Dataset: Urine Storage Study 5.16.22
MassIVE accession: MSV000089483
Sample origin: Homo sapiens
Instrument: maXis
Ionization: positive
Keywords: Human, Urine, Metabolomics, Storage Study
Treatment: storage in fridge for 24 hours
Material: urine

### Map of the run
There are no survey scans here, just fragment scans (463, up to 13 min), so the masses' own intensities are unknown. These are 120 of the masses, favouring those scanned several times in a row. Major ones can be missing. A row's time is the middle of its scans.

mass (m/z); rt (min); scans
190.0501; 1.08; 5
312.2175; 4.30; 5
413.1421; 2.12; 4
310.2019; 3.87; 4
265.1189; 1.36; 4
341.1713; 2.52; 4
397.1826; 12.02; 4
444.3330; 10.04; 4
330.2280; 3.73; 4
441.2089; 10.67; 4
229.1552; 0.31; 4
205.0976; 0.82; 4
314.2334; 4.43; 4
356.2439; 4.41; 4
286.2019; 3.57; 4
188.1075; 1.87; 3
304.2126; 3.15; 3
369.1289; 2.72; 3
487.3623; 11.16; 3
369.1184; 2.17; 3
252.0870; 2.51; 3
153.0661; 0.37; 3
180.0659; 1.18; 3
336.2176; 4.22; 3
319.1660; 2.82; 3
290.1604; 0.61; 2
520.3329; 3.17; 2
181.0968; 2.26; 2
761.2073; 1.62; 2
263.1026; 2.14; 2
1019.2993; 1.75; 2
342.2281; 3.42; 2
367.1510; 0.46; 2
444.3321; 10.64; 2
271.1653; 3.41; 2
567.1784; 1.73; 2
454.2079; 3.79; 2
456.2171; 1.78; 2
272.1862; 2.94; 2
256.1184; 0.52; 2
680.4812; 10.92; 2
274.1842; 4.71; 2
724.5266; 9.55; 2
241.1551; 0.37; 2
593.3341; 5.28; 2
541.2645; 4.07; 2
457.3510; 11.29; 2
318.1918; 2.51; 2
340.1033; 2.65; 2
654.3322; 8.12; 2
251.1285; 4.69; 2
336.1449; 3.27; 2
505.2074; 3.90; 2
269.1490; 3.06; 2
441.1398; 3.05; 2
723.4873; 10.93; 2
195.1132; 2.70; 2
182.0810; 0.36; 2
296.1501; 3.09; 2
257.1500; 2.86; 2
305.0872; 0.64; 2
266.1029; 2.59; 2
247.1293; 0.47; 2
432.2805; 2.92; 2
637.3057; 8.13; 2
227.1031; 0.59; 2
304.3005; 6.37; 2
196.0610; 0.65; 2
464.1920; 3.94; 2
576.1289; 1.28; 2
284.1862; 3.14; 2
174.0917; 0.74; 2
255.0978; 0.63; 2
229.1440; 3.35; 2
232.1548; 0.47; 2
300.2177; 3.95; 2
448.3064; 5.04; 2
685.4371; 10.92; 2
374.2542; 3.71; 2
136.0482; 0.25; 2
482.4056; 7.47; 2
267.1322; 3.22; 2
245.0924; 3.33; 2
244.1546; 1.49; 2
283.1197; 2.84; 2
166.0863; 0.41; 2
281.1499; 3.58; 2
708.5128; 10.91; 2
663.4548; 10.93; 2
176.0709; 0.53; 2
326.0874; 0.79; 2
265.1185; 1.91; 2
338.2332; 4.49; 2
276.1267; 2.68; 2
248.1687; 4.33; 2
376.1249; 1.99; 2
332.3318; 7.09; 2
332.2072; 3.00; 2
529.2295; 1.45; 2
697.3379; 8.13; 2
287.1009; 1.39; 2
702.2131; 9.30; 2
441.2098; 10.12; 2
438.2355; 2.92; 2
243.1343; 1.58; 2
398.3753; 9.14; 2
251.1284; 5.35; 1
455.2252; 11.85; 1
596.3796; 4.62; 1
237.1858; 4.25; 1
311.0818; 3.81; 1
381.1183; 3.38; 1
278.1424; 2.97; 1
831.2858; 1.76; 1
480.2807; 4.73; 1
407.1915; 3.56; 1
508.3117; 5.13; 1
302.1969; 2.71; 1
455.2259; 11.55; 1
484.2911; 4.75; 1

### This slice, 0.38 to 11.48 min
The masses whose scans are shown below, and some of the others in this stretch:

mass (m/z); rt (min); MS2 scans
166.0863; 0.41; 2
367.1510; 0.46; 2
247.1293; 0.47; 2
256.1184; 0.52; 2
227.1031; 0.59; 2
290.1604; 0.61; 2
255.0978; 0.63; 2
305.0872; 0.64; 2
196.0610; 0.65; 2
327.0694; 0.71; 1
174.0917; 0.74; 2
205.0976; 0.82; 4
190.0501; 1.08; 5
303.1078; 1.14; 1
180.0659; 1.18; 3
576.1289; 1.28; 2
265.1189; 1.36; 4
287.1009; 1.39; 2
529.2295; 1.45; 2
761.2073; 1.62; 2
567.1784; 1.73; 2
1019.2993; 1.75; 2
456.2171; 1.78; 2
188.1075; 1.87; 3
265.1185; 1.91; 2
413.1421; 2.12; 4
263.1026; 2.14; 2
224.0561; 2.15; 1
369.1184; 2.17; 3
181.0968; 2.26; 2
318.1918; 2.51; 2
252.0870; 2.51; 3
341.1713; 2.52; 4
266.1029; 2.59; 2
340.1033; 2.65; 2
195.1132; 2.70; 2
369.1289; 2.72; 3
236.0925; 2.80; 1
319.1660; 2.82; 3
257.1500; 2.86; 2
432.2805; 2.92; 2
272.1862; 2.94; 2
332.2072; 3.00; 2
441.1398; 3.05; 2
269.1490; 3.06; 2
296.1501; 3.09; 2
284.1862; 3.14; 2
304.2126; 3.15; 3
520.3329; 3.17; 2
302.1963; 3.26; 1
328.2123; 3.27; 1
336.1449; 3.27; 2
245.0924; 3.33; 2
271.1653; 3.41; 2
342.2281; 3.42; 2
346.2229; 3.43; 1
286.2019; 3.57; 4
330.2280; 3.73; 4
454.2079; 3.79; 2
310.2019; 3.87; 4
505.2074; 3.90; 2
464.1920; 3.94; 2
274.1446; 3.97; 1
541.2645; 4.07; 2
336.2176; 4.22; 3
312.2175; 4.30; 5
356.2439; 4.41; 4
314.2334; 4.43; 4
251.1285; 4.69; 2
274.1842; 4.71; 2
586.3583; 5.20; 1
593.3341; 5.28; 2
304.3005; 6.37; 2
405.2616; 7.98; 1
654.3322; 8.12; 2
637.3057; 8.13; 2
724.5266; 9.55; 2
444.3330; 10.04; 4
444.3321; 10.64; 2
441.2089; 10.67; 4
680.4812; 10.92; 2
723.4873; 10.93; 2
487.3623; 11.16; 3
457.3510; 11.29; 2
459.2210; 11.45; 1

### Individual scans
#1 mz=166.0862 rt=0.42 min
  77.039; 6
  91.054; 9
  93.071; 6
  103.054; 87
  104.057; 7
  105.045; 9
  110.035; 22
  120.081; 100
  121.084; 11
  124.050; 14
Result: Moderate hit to Phenylalanine, NC(Cc1ccccc1)C(=O)O; C9H11NO2 as [M+H]+. The formula is firmer than the structure.
Annotated peaks: 91.054: C7H7+ (C2H5NO2 lost) | 93.071: C7H9+ (C2H3NO2 lost) | 103.054: C8H7+ (CH5NO2 lost) | 120.081: C8H10N+ (CH2O2 lost)

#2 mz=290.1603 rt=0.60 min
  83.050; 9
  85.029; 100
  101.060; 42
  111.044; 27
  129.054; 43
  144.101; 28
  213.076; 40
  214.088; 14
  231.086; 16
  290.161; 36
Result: acylcarnitine; CAR 6:1;O2; C13H23NO6; [M+H]+.
Annotated peaks: 85.029: C4H5O2+ | 101.060: C5H9O2+ | 111.044: C6H7O2+ | 129.054: C6H9O3+ | 144.101: C7H14NO2+ | 213.076: C10H13O5+ | 231.086: C10H15O6+ (C3H9N lost) | 290.161: precursor

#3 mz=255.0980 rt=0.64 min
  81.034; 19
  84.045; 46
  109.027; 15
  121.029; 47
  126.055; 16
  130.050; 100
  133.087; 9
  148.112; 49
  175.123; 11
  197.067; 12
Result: Composition C11H15N2O5+; not identified further. Estimated probability 0.98.
Annotated peaks: 81.034: C5H5O+ | 84.045: C4H6NO+ | 121.029: C7H5O2+ | 126.055: C6H8NO2+ | 130.050: C5H8NO3+ | 148.112: C10H14N+

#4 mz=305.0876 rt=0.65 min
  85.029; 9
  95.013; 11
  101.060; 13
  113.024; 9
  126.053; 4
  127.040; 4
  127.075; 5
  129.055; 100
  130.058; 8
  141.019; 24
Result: Ion C12H17O9+, likely [M+H]+ of C12H16O9; structure open. Estimated probability 0.94. Likely class: Organooxygen compounds.
Structure candidates for C12H16O9 [M+H]+, most likely first: CC1=C(OC2OC(C(=O)O)C(O)C(O)C2O)C(=O)C(C)O1 (in silico): 0.16 | other: 0.84
Annotated peaks: 85.029: C4H5O2+ | 95.013: C5H3O2+ | 101.060: C5H9O2+ | 113.024: C5H5O3+ | 127.040: C6H7O3+ | 127.075: C7H11O2+ | 129.055: C6H9O3+ | 141.019: C6H5O4+

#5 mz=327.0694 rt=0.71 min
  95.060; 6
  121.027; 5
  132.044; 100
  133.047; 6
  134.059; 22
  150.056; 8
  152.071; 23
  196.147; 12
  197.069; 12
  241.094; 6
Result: Elutes with scan 4, and the two masses fit one molecule, C12H16O9, as [M+H]+ there and [M+Na]+ here. So this ion is probably C12H16NaO9+.

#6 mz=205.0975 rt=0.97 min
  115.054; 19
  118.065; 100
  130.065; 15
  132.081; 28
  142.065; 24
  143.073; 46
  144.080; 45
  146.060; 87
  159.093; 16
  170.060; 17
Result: Level 2: Tryptophan | C11H12N2O2 | [M+H]+ | NC(Cc1c[nH]c2ccccc12)C(=O)O.
Annotated peaks: 115.054: C9H7+ (C2H6N2O2 lost) | 118.065: C8H8N+ (*c1c[nH]c2ccccc12) | 130.065: C9H8N+ indolylmethyl (quinolinium) | 132.081: C9H10N+ (*Cc1c[nH]c2ccccc12) | 142.065: C10H8N+ (CH5NO2 lost) | 143.073: C10H9N+• | 144.080: C10H10N+ (CH3NO2 lost) | 146.060: C9H8NO+ (C2H5NO lost) | 159.093: C10H11N2+ tryptophan immonium | 170.060: C11H8NO+ (H2O + NH3 lost)

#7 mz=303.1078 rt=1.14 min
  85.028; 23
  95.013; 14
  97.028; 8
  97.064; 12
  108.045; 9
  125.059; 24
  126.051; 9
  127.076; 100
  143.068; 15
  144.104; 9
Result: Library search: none. Formula: undetermined. Losses from the precursor: C6H8O6 to 127.076. Low-mass fragments fit 127.076 C7H11O2+, 108.045 C6H6NO+, 95.013 C5H3O2+, 85.028 C4H5O2+.

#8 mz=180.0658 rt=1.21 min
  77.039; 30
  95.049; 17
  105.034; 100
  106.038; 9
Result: Composition C9H10NO3+; not identified further. Estimated probability 1.00.
Annotated peaks: 77.039: C6H5+ | 95.049: C6H7O+ (C3H3NO2 lost) | 105.034: C7H5O+ (C2H5NO2 lost)

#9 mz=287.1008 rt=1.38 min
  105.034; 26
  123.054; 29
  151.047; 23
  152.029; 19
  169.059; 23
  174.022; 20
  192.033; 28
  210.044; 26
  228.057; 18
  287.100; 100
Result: [M+Na]+ of C13H16N2O4, probably Phenylacetylglutamine, NC(=O)CCC(NC(=O)Cc1ccccc1)C(=O)O.

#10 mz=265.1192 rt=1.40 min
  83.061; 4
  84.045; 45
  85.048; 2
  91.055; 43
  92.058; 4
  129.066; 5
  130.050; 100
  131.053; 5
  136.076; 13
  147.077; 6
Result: Elutes with scan 9, and together they fit one molecule, C13H16N2O4, as [M+Na]+ there and [M+H]+ here. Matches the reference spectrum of Phenylacetylglutamine. Formula C13H16N2O4, ion [M+H]+, structure NC(=O)CCC(NC(=O)Cc1ccccc1)C(=O)O.
Annotated peaks: 83.061: C4H7N2+ | 84.045: C4H6NO+ | 91.055: C7H7+ benzyl/tropylium | 129.066: C5H9N2O2+ | 130.050: C5H8NO3+ (*C(CCC(N)=O)C(=O)O) | 136.076: C8H10NO+ (*NC(=O)Cc1ccccc1) | 147.077: C5H11N2O3+ (*NC(CCC(N)=O)C(=O)O)

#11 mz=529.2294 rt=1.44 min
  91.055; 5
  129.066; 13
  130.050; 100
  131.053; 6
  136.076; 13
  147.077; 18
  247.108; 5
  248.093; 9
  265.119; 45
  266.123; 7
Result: Appears at about the same time as scan 9, and the two masses fit one molecule, C13H16N2O4, as [M+Na]+ there and [2M+H]+ here. The ion is then C26H33N4O8+.
Annotated peaks: 91.055: C7H7+ | 129.066: C5H9N2O2+ | 130.050: C5H8NO3+ | 136.076: C8H10NO+ | 147.077: C5H11N2O3+ | 247.108: C13H15N2O3+ | 248.093: C13H14NO4+ | 265.119: C13H17N2O4+

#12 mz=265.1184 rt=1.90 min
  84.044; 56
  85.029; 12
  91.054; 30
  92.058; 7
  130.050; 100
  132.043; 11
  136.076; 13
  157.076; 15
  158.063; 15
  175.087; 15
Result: Tentative: Phenylacetylglutamine (C13H16N2O4, [M+H]+), NC(=O)CCC(NC(=O)Cc1ccccc1)C(=O)O, or a close isomer.
Annotated peaks: 84.044: C4H6NO+ | 91.054: C7H7+ | 130.050: C5H8NO3+ | 136.076: C8H10NO+

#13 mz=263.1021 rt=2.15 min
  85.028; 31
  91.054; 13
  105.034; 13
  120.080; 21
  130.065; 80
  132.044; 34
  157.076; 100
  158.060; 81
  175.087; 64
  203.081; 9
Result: Ion C13H15N2O4+, likely [M+H]+ of C13H14N2O4; structure open. Estimated probability 0.96.
Annotated peaks: 85.028: C4H5O2+ | 91.054: C7H7+ | 105.034: C7H5O+ | 120.080: C8H10N+ | 130.065: C9H8N+ | 132.044: C8H6NO+ | 157.076: C10H9N2+ | 158.060: C10H8NO+ | 175.087: C10H11N2O+ (C3H4O3 lost) | 203.081: C11H11N2O2+ (C2H4O2 lost)

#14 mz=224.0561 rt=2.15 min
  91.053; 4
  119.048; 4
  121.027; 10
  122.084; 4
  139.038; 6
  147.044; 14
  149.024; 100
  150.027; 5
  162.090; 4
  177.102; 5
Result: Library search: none. Candidate ion formulas, none certain: C10H10NO5+, score 0.85. Top candidate: [M+H]+ of C10H9NO5. Assuming C10H10NO5+: assigned product ions: 149.024 C8H5O3+, 147.044 C9H7O2+, 139.038 C7H7O3+, 119.048 C8H7O+. Losses from the precursor: C2H5NO2 to 149.024.

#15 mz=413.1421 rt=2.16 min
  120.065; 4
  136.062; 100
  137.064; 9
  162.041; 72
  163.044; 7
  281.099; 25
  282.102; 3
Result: Level 2: N6-Threonylcarbamoyladenosine | C15H20N6O8 | [M+H]+ | CC(O)C(NC(=O)Nc1ncnc2c1ncn2C1OC(CO)C(O)C1O)C(=O)O.
Annotated peaks: 120.065: C4H10NO3+ (*NC(C(=O)O)C(C)O) | 136.062: C5H6N5+ protonated adenine | 162.041: C6H4N5O+

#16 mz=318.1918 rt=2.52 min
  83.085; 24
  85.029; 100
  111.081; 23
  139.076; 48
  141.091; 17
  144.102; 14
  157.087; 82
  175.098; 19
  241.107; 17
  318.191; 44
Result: Lipid: CAR 8:1;O2 (C15H27NO6, [M+H]+).
Annotated peaks: 83.085: C6H11+ | 85.029: C4H5O2+ | 111.081: C7H11O+ | 139.076: C8H11O2+ | 141.091: C8H13O2+ | 144.102: C7H14NO2+ | 157.087: C8H13O3+ | 175.098: C8H15O4+ | 241.107: C12H17O5+ | 318.191: precursor

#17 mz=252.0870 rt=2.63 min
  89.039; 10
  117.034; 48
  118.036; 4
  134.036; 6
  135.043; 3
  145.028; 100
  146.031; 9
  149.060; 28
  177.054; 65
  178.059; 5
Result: Composition C12H14NO5+; not identified further. Estimated probability 0.99.
Annotated peaks: 89.039: C7H5+ | 117.034: C8H5O+ | 145.028: C9H5O2+ | 149.060: C9H9O2+ | 177.054: C10H9O3+ (C2H5NO2 lost)

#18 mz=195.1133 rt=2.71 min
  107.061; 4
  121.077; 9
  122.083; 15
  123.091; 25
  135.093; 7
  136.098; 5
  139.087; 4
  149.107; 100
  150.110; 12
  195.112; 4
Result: Ion C10H15N2O2+, likely [M+H]+ of C10H14N2O2; structure open. Estimated probability 0.96.
Structure candidates for C10H14N2O2 [M+H]+, most likely first: 4-(5,6-dimethylpyrazin-2-yl)butanoic acid, Cc1ncc(CCCC(=O)O)nc1C: 0.10 | Cc1cnc(C)c(CCCC(=O)O)n1 (in silico): 0.07 | Cc1cnc(CCCC(=O)O)c(C)n1 (in silico): 0.04 | other: 0.79
Annotated peaks: 107.061: C6H7N2+ (C4H8O2 lost) | 121.077: C7H9N2+ (C3H6O2 lost) | 122.083: C7H10N2+• | 123.091: C7H11N2+ (C3H4O2 lost) | 139.087: C7H11N2O+ (C3H4O lost) | 149.107: C9H13N2+ (CH2O2 lost) | 195.112: precursor

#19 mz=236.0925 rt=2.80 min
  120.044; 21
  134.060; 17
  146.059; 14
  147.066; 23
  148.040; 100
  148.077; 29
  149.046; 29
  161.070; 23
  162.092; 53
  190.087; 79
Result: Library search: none. Candidate ion formulas, none certain: C12H14NO4+, score 0.92. Top candidate: [M+H]+ of C12H13NO4. Assuming C12H14NO4+: fragment formulas: 190.087 C11H12NO2+, 162.092 C10H12NO+, 148.077 C9H10NO+, 148.040 C8H6NO2+, 147.066 C6H11O4+, 146.059 C9H8NO+, 134.060 C8H8NO+, 120.044 C7H6NO+. Losses from the precursor: CH2O2 to 190.087, C2H2O3 to 162.092.

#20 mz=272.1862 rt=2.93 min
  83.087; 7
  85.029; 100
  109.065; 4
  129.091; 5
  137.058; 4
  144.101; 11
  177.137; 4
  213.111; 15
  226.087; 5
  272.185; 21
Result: Fragments are those of a acylcarnitine. Mass fits CAR 7:1, C14H25NO4, as [M+H]+.
Annotated peaks: 85.029: C4H5O2+ | 109.065: C7H9O+ | 129.091: C7H13O2+ | 144.101: C7H14NO2+ | 272.185: precursor

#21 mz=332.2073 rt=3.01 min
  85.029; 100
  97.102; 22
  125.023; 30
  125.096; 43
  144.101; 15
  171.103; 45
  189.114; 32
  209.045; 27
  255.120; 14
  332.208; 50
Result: Level 3: CAR 9:1;O2 | C16H29NO6 | [M+H]+.
Annotated peaks: 85.029: C4H5O2+ | 97.102: C7H13+ | 125.023: C6H5O3+ | 125.096: C8H13O+ | 144.101: C7H14NO2+ | 171.103: C9H15O3+ | 332.208: precursor

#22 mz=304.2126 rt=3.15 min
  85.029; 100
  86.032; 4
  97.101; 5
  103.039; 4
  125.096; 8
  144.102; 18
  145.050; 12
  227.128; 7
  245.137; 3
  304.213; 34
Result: [M+H]+ of CAR 8:0;O, C15H29NO5 (rule-based lipid annotation).
Annotated peaks: 85.029: C4H5O2+ | 97.101: C7H13+ | 103.039: C4H7O3+ | 125.096: C8H13O+ | 144.102: C7H14NO2+ | 145.050: C6H9O4+ | 227.128: C12H19O4+ | 304.213: precursor

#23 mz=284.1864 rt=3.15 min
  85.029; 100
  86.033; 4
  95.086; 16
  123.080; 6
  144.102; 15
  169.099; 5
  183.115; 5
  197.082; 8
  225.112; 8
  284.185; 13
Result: acylcarnitine; CAR 8:2; C15H25NO4; [M+H]+. Double-bond position and branching are not determined.
Annotated peaks: 85.029: C4H5O2+ | 95.086: C7H11+ | 123.080: C8H11O+ | 144.102: C7H14NO2+ | 225.112: C12H17O4+ (C3H9N lost) | 284.185: precursor

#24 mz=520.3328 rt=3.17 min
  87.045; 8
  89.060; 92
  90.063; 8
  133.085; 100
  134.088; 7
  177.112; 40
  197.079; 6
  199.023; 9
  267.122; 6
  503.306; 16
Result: [M+NH4]+ of C22H46O12. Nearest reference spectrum undecaethylene glycol, OCCOCCOCCOCCOCCOCCOCCOCCOCCOCCOCCO; the fit is partial, so an isomer is as likely.
Annotated peaks: 87.045: C4H7O2+ | 89.060: C4H9O2+ | 133.085: C6H13O3+ | 177.112: C8H17O4+ | 503.306: C22H47O12+ (NH3 lost)

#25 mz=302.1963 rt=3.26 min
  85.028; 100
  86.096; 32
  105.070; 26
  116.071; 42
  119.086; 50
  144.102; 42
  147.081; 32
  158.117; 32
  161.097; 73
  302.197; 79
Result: [M+H]+ of CAR 8:1;O, C15H27NO5 (rule-based lipid annotation). The places of the oxygens and of any double bond are not determined.
Annotated peaks: 85.028: C4H5O2+ | 86.096: C5H12N+ | 105.070: C8H9+ | 116.071: C5H10NO2+ | 119.086: C9H11+ | 144.102: C7H14NO2+ | 147.081: C10H11O+ | 158.117: C8H16NO2+ | 161.097: C11H13O+ | 302.197: precursor

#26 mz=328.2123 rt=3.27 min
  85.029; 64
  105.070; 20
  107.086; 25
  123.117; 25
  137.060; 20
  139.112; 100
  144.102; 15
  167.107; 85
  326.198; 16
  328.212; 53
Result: Lipid: CAR 10:2;O (C17H29NO5, [M+H]+).
Annotated peaks: 85.029: C4H5O2+ | 105.070: C8H9+ | 107.086: C8H11+ | 123.117: C9H15+ | 137.060: C8H9O2+ | 139.112: C9H15O+ | 144.102: C7H14NO2+ | 167.107: C10H15O2+ | 328.212: precursor

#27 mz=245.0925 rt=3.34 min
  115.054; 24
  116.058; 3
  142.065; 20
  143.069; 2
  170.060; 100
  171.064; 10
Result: Ion C13H13N2O3+, likely [M+H]+ of C13H12N2O3; structure open. Estimated probability 1.00.
Annotated peaks: 115.054: C9H7+ | 142.065: C10H8N+ | 170.060: C11H8NO+ (C2H5NO2 lost)

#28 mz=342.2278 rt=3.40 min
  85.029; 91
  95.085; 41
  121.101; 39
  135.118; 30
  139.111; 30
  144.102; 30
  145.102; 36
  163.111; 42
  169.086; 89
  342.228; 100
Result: acylcarnitine; CAR 11:2;O; C18H31NO5; [M+H]+.
Annotated peaks: 85.029: C4H5O2+ | 95.085: C7H11+ | 121.101: C9H13+ | 135.118: C10H15+ | 139.111: C9H15O+ | 144.102: C7H14NO2+ | 145.102: C11H13+ | 163.111: C11H15O+ | 169.086: C9H13O3+ | 342.228: precursor

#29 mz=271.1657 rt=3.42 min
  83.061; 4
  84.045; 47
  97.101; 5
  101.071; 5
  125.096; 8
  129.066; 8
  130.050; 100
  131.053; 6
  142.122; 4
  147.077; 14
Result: Ion C13H23N2O4+, likely [M+H]+ of C13H22N2O4; structure open. Estimated probability 0.94.
Annotated peaks: 83.061: C4H7N2+ | 84.045: C4H6NO+ | 97.101: C7H13+ | 101.071: C4H9N2O+ | 125.096: C8H13O+ | 129.066: C5H9N2O2+ | 130.050: C5H8NO3+ | 142.122: C8H16NO+ | 147.077: C5H11N2O3+

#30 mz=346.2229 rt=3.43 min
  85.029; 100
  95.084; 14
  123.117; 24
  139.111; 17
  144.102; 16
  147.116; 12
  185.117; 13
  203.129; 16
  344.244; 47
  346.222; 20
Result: Level 3: CAR 10:1;O2 | C17H31NO6 | [M+H]+.
Annotated peaks: 85.029: C4H5O2+ | 123.117: C9H15+ | 139.111: C9H15O+ | 144.102: C7H14NO2+ | 185.117: C10H17O3+ | 203.129: C10H19O4+ | 346.222: precursor

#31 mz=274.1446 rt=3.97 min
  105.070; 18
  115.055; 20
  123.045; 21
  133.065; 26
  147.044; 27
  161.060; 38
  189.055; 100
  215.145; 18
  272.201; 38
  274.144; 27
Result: Tentatively O=C(C=CC=Cc1ccc(O)c(O)c1)N1CCCCC1 or a related isomer (C16H19NO3, [M+H]+). Estimated probability 0.50.
Structure candidates for C16H19NO3 [M+H]+, most likely first: O=C(C=CC=Cc1ccc(O)c(O)c1)N1CCCCC1: 0.40 | other: 0.60
Annotated peaks: 105.070: C8H9+ | 115.055: C9H7+ | 123.045: C7H7O2+ | 133.065: C9H9O+ | 147.044: C9H7O2+ | 161.060: C10H9O2+ | 189.055: C11H9O3+ (C5H11N lost) | 274.144: precursor

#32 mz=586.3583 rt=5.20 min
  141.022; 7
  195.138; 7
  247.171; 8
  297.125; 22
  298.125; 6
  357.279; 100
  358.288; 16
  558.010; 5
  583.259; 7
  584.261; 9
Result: [M+NH4]+ of C30H48O10; probably CC(CCC(=O)O)C1CCC2C3C(O)CC4CC(OC5OC(C(=O)O)C(O)C(O)C5O)CCC4(C)C3CCC12C or a near isomer. Estimated probability 0.75.
Structure candidates for C30H48O10 [M+NH4]+, most likely first: CC(CCC(=O)O)C1CCC2C3C(O)CC4CC(OC5OC(C(=O)O)C(O)C(O)C5O)CCC4(C)C3CCC12C: 0.12 | chenodeoxycholoyl-24-O-(beta-glucuronate), CC(CCC(=O)OC1OC(C(=O)O)C(O)C(O)C1O)C1CCC2C3C(O)CC4CC(O)CCC4(C)C3CCC12C: 0.11 | deoxycholic acid 3-glucuronide, CC(CCC(=O)O)C1CCC2C3CCC4CC(OC5OC(C(=O)O)C(O)C(O)C5O)CCC4(C)C3CC(O)C12C: 0.05 | hyodeoxycholate 6-O-(beta-glucuronate), CC(CCC(=O)O)C1CCC2C3CC(OC4OC(C(=O)O)C(O)C(O)C4O)C4CC(O)CCC4(C)C3CCC12C: 0.04 | other: 0.68
Annotated peaks: 195.138: C12H19O2+ | 247.171: C16H23O2+ | 357.279: C24H37O2+ | 358.288: C24H38O2+•

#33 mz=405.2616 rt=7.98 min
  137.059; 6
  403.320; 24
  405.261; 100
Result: Tentative composition C22H38NaO5+. This scan alone may not settle the call.

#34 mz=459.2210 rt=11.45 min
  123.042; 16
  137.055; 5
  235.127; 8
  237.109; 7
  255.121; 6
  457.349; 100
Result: Tentative composition C20H36NaO10+. This ion alone may not settle the call. Some main peaks are unassigned, so the spectrum may be mixed.

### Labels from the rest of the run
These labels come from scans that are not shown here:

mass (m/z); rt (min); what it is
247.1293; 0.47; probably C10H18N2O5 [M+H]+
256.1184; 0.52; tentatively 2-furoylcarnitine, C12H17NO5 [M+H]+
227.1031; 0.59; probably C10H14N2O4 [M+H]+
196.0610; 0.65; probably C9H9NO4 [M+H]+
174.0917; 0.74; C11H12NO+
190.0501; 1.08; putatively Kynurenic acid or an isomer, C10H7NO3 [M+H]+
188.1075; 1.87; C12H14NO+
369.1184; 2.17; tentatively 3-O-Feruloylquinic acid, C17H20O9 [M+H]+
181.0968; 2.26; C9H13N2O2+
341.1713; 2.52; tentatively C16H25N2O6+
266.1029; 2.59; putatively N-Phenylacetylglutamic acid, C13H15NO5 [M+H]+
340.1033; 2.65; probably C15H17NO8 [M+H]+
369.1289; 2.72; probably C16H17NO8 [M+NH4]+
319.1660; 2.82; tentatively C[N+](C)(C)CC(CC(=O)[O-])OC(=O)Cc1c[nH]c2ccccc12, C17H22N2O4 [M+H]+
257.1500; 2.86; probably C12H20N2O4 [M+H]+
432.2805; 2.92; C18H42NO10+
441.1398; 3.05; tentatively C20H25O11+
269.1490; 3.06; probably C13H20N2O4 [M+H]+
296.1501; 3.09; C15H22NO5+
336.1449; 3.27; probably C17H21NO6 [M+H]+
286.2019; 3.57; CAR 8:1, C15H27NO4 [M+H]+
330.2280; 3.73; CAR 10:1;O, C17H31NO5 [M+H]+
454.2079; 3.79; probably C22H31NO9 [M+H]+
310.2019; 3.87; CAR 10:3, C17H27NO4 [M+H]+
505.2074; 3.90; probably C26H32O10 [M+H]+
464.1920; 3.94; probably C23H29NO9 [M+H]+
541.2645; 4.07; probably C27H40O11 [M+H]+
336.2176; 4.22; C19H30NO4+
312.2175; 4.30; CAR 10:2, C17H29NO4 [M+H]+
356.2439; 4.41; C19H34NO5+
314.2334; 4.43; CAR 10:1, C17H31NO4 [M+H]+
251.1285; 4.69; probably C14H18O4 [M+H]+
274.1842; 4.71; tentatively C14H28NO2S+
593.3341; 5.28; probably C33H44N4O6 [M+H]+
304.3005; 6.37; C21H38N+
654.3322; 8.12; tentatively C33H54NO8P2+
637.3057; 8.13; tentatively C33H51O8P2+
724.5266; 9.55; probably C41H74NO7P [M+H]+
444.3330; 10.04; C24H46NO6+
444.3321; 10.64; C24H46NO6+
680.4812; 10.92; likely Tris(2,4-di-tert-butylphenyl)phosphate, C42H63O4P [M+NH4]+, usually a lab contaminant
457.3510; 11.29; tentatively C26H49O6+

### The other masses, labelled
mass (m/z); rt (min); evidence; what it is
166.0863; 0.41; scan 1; tentatively Phenylalanine or an isomer, C9H11NO2 [M+H]+
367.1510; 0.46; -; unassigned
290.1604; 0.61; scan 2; CAR 6:1;O2, C13H23NO6 [M+H]+
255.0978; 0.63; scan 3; C11H15N2O5+
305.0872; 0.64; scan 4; probably C12H16O9 [M+H]+
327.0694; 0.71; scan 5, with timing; probably [M+Na]+ of the molecule that gives 305.0872 (C12H16O9)
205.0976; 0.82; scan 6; putatively Tryptophan, C11H12N2O2 [M+H]+
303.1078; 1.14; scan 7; unassigned
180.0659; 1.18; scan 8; C9H10NO3+
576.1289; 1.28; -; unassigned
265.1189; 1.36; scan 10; putatively Phenylacetylglutamine, C13H16N2O4 [M+H]+
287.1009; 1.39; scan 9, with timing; probably [M+Na]+ of the molecule that gives 265.1189 (putatively Phenylacetylglutamine)
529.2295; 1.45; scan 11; C26H33N4O8+
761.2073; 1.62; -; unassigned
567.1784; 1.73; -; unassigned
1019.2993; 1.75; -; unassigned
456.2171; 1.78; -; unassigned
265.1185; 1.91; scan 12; tentatively Phenylacetylglutamine or an isomer, C13H16N2O4 [M+H]+
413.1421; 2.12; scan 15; putatively N6-Threonylcarbamoyladenosine, C15H20N6O8 [M+H]+
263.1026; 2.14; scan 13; probably C13H14N2O4 [M+H]+
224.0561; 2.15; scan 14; unassigned
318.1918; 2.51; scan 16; CAR 8:1;O2, C15H27NO6 [M+H]+
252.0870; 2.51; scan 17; C12H14NO5+
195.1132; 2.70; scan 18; probably C10H14N2O2 [M+H]+
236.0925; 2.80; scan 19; unassigned
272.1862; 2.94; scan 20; CAR 7:1, C14H25NO4 [M+H]+
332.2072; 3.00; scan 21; CAR 9:1;O2, C16H29NO6 [M+H]+
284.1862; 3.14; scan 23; CAR 8:2, C15H25NO4 [M+H]+
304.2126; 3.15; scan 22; CAR 8:0;O, C15H29NO5 [M+H]+
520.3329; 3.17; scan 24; tentatively undecaethylene glycol or an isomer, C22H46O12 [M+NH4]+, usually a lab contaminant
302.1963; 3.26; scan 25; CAR 8:1;O, C15H27NO5 [M+H]+
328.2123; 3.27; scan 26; CAR 10:2;O, C17H29NO5 [M+H]+
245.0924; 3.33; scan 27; probably C13H12N2O3 [M+H]+
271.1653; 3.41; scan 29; probably C13H22N2O4 [M+H]+
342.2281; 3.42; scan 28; CAR 11:2;O, C18H31NO5 [M+H]+
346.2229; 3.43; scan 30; CAR 10:1;O2, C17H31NO6 [M+H]+
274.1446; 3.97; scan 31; tentatively O=C(C=CC=Cc1ccc(O)c(O)c1)N1CCCCC1 or an isomer, C16H19NO3 [M+H]+
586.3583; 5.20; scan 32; likely CC(CCC(=O)O)C1CCC2C3C(O)CC4CC(OC5OC(C(=O)O)C(O)C(O)C5O)CCC4(C)C3CCC12C or an isomer, C30H48O10 [M+NH4]+
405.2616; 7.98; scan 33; tentatively C22H38NaO5+
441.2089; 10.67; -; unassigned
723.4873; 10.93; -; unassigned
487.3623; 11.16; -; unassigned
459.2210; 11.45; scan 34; tentatively C20H36NaO10+ (the spectrum may be mixed)

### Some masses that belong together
- At 0.64 min, 2 masses probably come from one molecule, C12H16O9: 305.0872 [M+H]+ and 327.0694 [M+Na]+.
- At 1.36 min, 2 masses probably come from one molecule, putatively Phenylacetylglutamine (C13H16N2O4): 265.1189 [M+H]+ and 287.1009 [M+Na]+.